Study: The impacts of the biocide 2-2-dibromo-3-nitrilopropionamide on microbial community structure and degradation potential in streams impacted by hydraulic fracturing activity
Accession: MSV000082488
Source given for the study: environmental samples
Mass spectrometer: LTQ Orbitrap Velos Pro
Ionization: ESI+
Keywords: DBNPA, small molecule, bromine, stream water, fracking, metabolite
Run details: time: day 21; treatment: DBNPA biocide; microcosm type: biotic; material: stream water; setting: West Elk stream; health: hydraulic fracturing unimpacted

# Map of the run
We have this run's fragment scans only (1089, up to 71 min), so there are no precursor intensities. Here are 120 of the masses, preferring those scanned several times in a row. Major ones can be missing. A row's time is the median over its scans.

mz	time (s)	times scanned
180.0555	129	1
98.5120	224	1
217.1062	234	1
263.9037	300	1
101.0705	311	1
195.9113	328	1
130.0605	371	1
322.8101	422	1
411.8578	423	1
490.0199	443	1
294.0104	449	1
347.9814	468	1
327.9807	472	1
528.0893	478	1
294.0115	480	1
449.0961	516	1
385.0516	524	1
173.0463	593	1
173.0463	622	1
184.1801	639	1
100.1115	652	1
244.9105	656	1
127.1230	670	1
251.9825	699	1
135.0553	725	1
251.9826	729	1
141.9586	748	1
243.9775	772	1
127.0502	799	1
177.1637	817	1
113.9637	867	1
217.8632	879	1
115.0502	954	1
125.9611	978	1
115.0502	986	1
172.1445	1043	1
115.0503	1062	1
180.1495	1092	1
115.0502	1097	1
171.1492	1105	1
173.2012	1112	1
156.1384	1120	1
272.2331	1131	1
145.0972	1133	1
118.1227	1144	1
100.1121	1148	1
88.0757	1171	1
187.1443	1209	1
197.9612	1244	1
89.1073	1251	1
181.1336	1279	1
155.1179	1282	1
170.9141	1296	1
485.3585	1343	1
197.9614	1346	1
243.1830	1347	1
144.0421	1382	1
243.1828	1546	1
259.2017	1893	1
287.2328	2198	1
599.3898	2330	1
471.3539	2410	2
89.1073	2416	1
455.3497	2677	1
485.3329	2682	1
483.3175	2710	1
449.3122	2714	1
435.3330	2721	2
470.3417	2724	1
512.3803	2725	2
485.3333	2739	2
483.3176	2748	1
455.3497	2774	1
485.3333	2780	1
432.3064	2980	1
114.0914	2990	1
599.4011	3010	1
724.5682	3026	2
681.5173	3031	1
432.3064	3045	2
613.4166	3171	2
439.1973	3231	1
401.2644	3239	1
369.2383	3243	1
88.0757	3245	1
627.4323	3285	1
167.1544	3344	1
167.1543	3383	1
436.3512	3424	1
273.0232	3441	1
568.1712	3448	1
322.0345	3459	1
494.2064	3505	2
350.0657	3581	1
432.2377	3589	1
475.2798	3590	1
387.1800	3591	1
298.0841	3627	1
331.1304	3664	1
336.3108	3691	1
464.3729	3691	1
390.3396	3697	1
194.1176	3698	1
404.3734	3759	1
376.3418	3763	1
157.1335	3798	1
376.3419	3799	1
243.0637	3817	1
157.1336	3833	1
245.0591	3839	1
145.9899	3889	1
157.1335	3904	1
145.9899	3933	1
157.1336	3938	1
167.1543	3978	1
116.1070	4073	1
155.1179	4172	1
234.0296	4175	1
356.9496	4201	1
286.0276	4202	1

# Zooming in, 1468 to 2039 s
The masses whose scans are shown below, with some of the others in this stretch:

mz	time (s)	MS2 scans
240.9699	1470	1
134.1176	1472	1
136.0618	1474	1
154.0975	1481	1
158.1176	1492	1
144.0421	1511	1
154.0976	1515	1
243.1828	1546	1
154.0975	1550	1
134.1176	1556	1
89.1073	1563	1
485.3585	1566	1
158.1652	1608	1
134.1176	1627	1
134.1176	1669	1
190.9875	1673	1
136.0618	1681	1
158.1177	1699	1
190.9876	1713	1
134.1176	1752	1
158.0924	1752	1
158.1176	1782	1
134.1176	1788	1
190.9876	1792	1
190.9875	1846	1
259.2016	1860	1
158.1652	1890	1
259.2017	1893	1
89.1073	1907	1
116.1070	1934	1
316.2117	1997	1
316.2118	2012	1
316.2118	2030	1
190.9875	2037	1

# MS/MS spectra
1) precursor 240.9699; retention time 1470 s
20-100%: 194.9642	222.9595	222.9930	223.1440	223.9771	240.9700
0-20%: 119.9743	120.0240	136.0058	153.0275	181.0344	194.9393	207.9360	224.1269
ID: Likely inorganic or metal-containing ion.

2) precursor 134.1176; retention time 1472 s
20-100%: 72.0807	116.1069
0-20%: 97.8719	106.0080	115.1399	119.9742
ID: Ion C6H16NO2+, likely [M+H]+ of C6H15NO2; structure open.
Fragment ions:
72.0807 C4H10N+ (C2H6O2 lost)
116.1069 C6H14NO+ (H2O lost)

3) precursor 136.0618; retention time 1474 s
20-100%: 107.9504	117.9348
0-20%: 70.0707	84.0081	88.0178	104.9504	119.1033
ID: Composition C5H6N5+; not identified further. Some main peaks are unassigned, so the spectrum may be mixed.

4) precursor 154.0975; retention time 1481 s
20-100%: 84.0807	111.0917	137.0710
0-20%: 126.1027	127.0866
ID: Composition C7H12N3O+; not identified further.
Fragment ions:
84.0807 C5H10N+ (C2H2N2O lost)
111.0917 C6H11N2+ (HNCO lost)
126.1027 C6H12N3+ (CO lost)
127.0866 C6H11N2O+ (HCN lost)
137.0710 C7H9N2O+ (NH3 lost)

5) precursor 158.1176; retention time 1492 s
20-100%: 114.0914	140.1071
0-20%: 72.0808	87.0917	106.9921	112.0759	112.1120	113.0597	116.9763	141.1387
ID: Ion C8H16NO2+, likely [M+H]+ of C8H15NO2; structure open.
Fragment ions:
113.0597 C6H9O2+ (C2H7N lost)
114.0914 C6H12NO+ (C2H4O lost)
140.1071 C8H14NO+ (H2O lost)

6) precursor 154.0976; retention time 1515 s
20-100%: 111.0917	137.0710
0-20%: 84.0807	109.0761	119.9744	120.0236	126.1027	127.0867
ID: Composition C7H12N3O+; not identified further.
Fragment ions:
84.0807 C5H10N+ (C2H2N2O lost)
111.0917 C6H11N2+ (HNCO lost)
126.1027 C6H12N3+ (CO lost)
127.0867 C6H11N2O+ (HCN lost)
137.0710 C7H9N2O+ (NH3 lost)

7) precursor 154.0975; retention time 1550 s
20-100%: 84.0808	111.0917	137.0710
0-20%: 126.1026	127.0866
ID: Composition C7H12N3O+; not identified further.
Fragment ions:
84.0808 C5H10N+ (C2H2N2O lost)
111.0917 C6H11N2+ (HNCO lost)
126.1026 C6H12N3+ (CO lost)
127.0866 C6H11N2O+ (HCN lost)
137.0710 C7H9N2O+ (NH3 lost)

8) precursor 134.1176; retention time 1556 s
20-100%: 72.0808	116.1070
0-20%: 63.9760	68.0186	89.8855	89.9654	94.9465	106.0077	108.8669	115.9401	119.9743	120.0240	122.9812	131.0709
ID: Ion formula probably C6H16NO2+. Another ion of the same compound would help confirm this.
Fragment ions:
72.0808 C4H10N+ (C2H6O2 lost)
116.1070 C6H14NO+ (H2O lost)

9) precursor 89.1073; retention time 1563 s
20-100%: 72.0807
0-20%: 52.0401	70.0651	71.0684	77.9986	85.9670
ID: Ion C4H13N2+, likely [M+H]+ of C4H12N2; structure open. Likely class: Organonitrogen compounds.
Fragment ions:
72.0807 C4H10N+ (NH3 lost)

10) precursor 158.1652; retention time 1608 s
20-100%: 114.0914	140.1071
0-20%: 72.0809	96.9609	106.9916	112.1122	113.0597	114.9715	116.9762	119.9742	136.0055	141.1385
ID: Ion formula probably C8H20N3+. Another ion of the same compound would help confirm this. Some main peaks are unassigned, so the spectrum may be mixed.

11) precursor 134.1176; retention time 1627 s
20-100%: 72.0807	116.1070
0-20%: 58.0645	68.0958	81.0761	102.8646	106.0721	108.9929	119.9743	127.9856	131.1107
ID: Composition C6H16NO2+; not identified further. Another ion of the same compound would help confirm this.
Fragment ions:
58.0645 C3H8N+ (C3H8O2 lost)
72.0807 C4H10N+ (C2H6O2 lost)
116.1070 C6H14NO+ (H2O lost)

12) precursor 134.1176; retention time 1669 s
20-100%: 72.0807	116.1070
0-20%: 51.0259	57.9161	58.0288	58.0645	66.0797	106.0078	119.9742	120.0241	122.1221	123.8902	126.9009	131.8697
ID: Composition C6H16NO2+; not identified further. Another ion of the same compound would help confirm this.
Fragment ions:
58.0288 C2H4NO+
58.0645 C3H8N+ (C3H8O2 lost)
72.0807 C4H10N+ (C2H6O2 lost)
116.1070 C6H14NO+ (H2O lost)

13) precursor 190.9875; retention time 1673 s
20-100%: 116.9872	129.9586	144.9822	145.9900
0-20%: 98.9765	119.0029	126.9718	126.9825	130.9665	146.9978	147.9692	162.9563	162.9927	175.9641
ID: Reads as iron adduct ion (FeC4H9NO4+).

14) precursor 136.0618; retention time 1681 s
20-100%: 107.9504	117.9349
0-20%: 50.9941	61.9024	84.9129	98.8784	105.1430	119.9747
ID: Ion formula probably C5H6N5+. Some main peaks are unassigned, so the spectrum may be mixed.

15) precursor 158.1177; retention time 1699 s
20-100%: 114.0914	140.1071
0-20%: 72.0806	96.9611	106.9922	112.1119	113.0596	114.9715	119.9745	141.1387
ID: Ion C8H16NO2+, likely [M+H]+ of C8H15NO2; structure open.
Fragment ions:
113.0596 C6H9O2+ (C2H7N lost)
114.0914 C6H12NO+ (C2H4O lost)
140.1071 C8H14NO+ (H2O lost)

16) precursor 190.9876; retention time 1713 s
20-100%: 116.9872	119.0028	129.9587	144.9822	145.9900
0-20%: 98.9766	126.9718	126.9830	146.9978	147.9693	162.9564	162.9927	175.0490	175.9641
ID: Reads as iron adduct ion (FeC4H9NO4+).

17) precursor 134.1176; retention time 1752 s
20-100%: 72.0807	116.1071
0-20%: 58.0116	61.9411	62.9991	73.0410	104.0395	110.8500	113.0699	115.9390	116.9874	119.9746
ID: Composition C6H16NO2+; not identified further. Another ion of the same compound would help confirm this.
Fragment ions:
72.0807 C4H10N+ (C2H6O2 lost)
116.1071 C6H14NO+ (H2O lost)

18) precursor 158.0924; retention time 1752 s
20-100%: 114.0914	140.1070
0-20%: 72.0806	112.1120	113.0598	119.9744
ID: Ion formula probably C6H12N3O2+. Some main peaks are unassigned, so the spectrum may be mixed.

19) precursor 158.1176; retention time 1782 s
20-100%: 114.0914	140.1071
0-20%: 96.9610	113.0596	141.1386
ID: Ion C8H16NO2+, likely [M+H]+ of C8H15NO2; structure open.
Fragment ions:
113.0596 C6H9O2+ (C2H7N lost)
114.0914 C6H12NO+ (C2H4O lost)
140.1071 C8H14NO+ (H2O lost)

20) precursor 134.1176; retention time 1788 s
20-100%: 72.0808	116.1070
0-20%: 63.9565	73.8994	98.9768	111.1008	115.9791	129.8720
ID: Ion C6H16NO2+, likely [M+H]+ of C6H15NO2; structure open.
Fragment ions:
72.0808 C4H10N+ (C2H6O2 lost)
116.1070 C6H14NO+ (H2O lost)
Ranked candidates for C6H15NO2 [M+H]+:
Ethyl diethanolamine, CCN(CCO)CCO, p=0.10
other, p=0.90

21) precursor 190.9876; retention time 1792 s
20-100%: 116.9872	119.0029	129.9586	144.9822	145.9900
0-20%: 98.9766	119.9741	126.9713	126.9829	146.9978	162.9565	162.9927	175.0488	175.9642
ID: Reads as iron adduct ion (FeC4H9NO4+).

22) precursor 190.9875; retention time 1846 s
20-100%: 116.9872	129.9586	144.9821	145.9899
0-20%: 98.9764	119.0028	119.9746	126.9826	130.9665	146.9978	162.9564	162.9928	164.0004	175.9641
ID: Reads as iron adduct ion (FeC4H9NO4+).

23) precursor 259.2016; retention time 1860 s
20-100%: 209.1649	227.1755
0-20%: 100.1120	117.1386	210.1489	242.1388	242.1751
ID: Ion C13H27N2O3+, likely [M+H]+ of C13H26N2O3; structure open.
Fragment ions:
100.1120 C6H14N+ (C7H13NO3 lost)
117.1386 C6H17N2+ (C7H10O3 lost)
209.1649 C12H21N2O+
210.1489 C12H20NO2+
227.1755 C12H23N2O2+ (CH4O lost)
242.1751 C13H24NO3+ (NH3 lost)
Ranked candidates for C13H26N2O3 [M+H]+:
methyl 6-(6-aminohexylamino)-6-oxohexanoate, COC(=O)CCCCC(=O)NCCCCCCN, p=0.47
7-(6-aminohexylamino)-7-oxoheptanoic acid, NCCCCCCNC(=O)CCCCCC(=O)O, p=0.09
other, p=0.44

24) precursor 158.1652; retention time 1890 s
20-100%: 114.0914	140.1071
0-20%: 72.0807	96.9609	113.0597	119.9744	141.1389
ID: Ion formula probably C8H20N3+. Another ion of the same compound would help confirm this. Some main peaks are unassigned, so the spectrum may be mixed.

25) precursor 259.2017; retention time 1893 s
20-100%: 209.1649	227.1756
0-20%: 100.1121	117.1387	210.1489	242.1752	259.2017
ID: Ion C13H27N2O3+, likely [M+H]+ of C13H26N2O3; structure open.
Fragment ions:
100.1121 C6H14N+ (C7H13NO3 lost)
209.1649 C12H21N2O+
210.1489 C12H20NO2+
227.1756 C12H23N2O2+ (CH4O lost)
242.1752 C13H24NO3+ (NH3 lost)
259.2017 C13H27N2O3+ precursor
Ranked candidates for C13H26N2O3 [M+H]+:
methyl 6-(6-aminohexylamino)-6-oxohexanoate, COC(=O)CCCCC(=O)NCCCCCCN, p=0.47
7-(6-aminohexylamino)-7-oxoheptanoic acid, NCCCCCCNC(=O)CCCCCC(=O)O, p=0.09
other, p=0.44

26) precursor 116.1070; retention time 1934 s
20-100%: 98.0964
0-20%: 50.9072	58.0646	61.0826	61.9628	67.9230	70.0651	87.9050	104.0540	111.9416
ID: Composition C6H14NO+; not identified further. This scan alone may not settle the call.
Fragment ions:
58.0646 C3H8N+ (C3H6O lost)
70.0651 C4H8N+ (C2H6O lost)
98.0964 C6H12N+ (H2O lost)

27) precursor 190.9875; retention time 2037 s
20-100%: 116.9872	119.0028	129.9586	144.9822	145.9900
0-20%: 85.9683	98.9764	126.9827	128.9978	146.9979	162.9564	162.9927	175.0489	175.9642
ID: Reads as iron adduct ion (FeC4H9NO4+).

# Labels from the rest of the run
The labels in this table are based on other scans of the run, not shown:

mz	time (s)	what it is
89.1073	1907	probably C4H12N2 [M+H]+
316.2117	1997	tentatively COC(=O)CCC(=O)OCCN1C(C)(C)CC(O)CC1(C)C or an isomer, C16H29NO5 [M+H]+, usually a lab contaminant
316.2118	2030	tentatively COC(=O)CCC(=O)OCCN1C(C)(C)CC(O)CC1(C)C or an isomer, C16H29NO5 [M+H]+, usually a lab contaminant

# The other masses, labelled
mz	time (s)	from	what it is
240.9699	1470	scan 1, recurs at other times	probably an inorganic or metal-containing ion (perhaps background, or a peak's tail)
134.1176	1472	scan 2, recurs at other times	probably C6H15NO2 [M+H]+ (perhaps background, or a peak's tail)
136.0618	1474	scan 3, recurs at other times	probably C5H6N5+ (the spectrum may be mixed) (perhaps background, or a peak's tail)
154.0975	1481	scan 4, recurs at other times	C7H12N3O+ (perhaps background, or a peak's tail)
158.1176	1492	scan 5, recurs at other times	probably C8H15NO2 [M+H]+ (perhaps background, or a peak's tail)
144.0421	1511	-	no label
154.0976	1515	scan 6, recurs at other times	C7H12N3O+ (perhaps background, or a peak's tail)
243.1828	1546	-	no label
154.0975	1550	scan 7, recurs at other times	C7H12N3O+ (perhaps background, or a peak's tail)
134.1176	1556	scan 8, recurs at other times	tentatively C6H16NO2+ (perhaps background, or a peak's tail)
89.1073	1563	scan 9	probably C4H12N2 [M+H]+
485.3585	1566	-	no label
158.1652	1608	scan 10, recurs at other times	tentatively C8H20N3+ (the spectrum may be mixed) (perhaps background, or a peak's tail)
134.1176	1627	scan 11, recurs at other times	probably C6H16NO2+ (perhaps background, or a peak's tail)
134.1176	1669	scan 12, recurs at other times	probably C6H16NO2+ (perhaps background, or a peak's tail)
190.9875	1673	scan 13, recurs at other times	probably an iron adduct ion (perhaps background, or a peak's tail)
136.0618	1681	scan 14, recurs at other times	tentatively C5H6N5+ (the spectrum may be mixed) (perhaps background, or a peak's tail)
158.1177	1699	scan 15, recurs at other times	probably C8H15NO2 [M+H]+ (perhaps background, or a peak's tail)
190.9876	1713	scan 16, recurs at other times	probably an iron adduct ion (perhaps background, or a peak's tail)
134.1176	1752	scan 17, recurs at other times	probably C6H16NO2+ (perhaps background, or a peak's tail)
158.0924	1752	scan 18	tentatively C6H12N3O2+ (the spectrum may be mixed)
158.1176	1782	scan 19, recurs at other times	probably C8H15NO2 [M+H]+ (perhaps background, or a peak's tail)
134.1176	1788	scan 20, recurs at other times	probably C6H15NO2 [M+H]+ (perhaps background, or a peak's tail)
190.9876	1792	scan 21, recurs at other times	probably an iron adduct ion (perhaps background, or a peak's tail)
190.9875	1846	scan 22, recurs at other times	probably an iron adduct ion (perhaps background, or a peak's tail)
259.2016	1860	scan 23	probably C13H26N2O3 [M+H]+
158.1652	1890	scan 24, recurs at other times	tentatively C8H20N3+ (the spectrum may be mixed) (perhaps background, or a peak's tail)
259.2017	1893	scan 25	probably C13H26N2O3 [M+H]+
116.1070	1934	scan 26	probably C6H14NO+
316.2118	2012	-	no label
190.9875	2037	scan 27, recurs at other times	probably an iron adduct ion (perhaps background, or a peak's tail)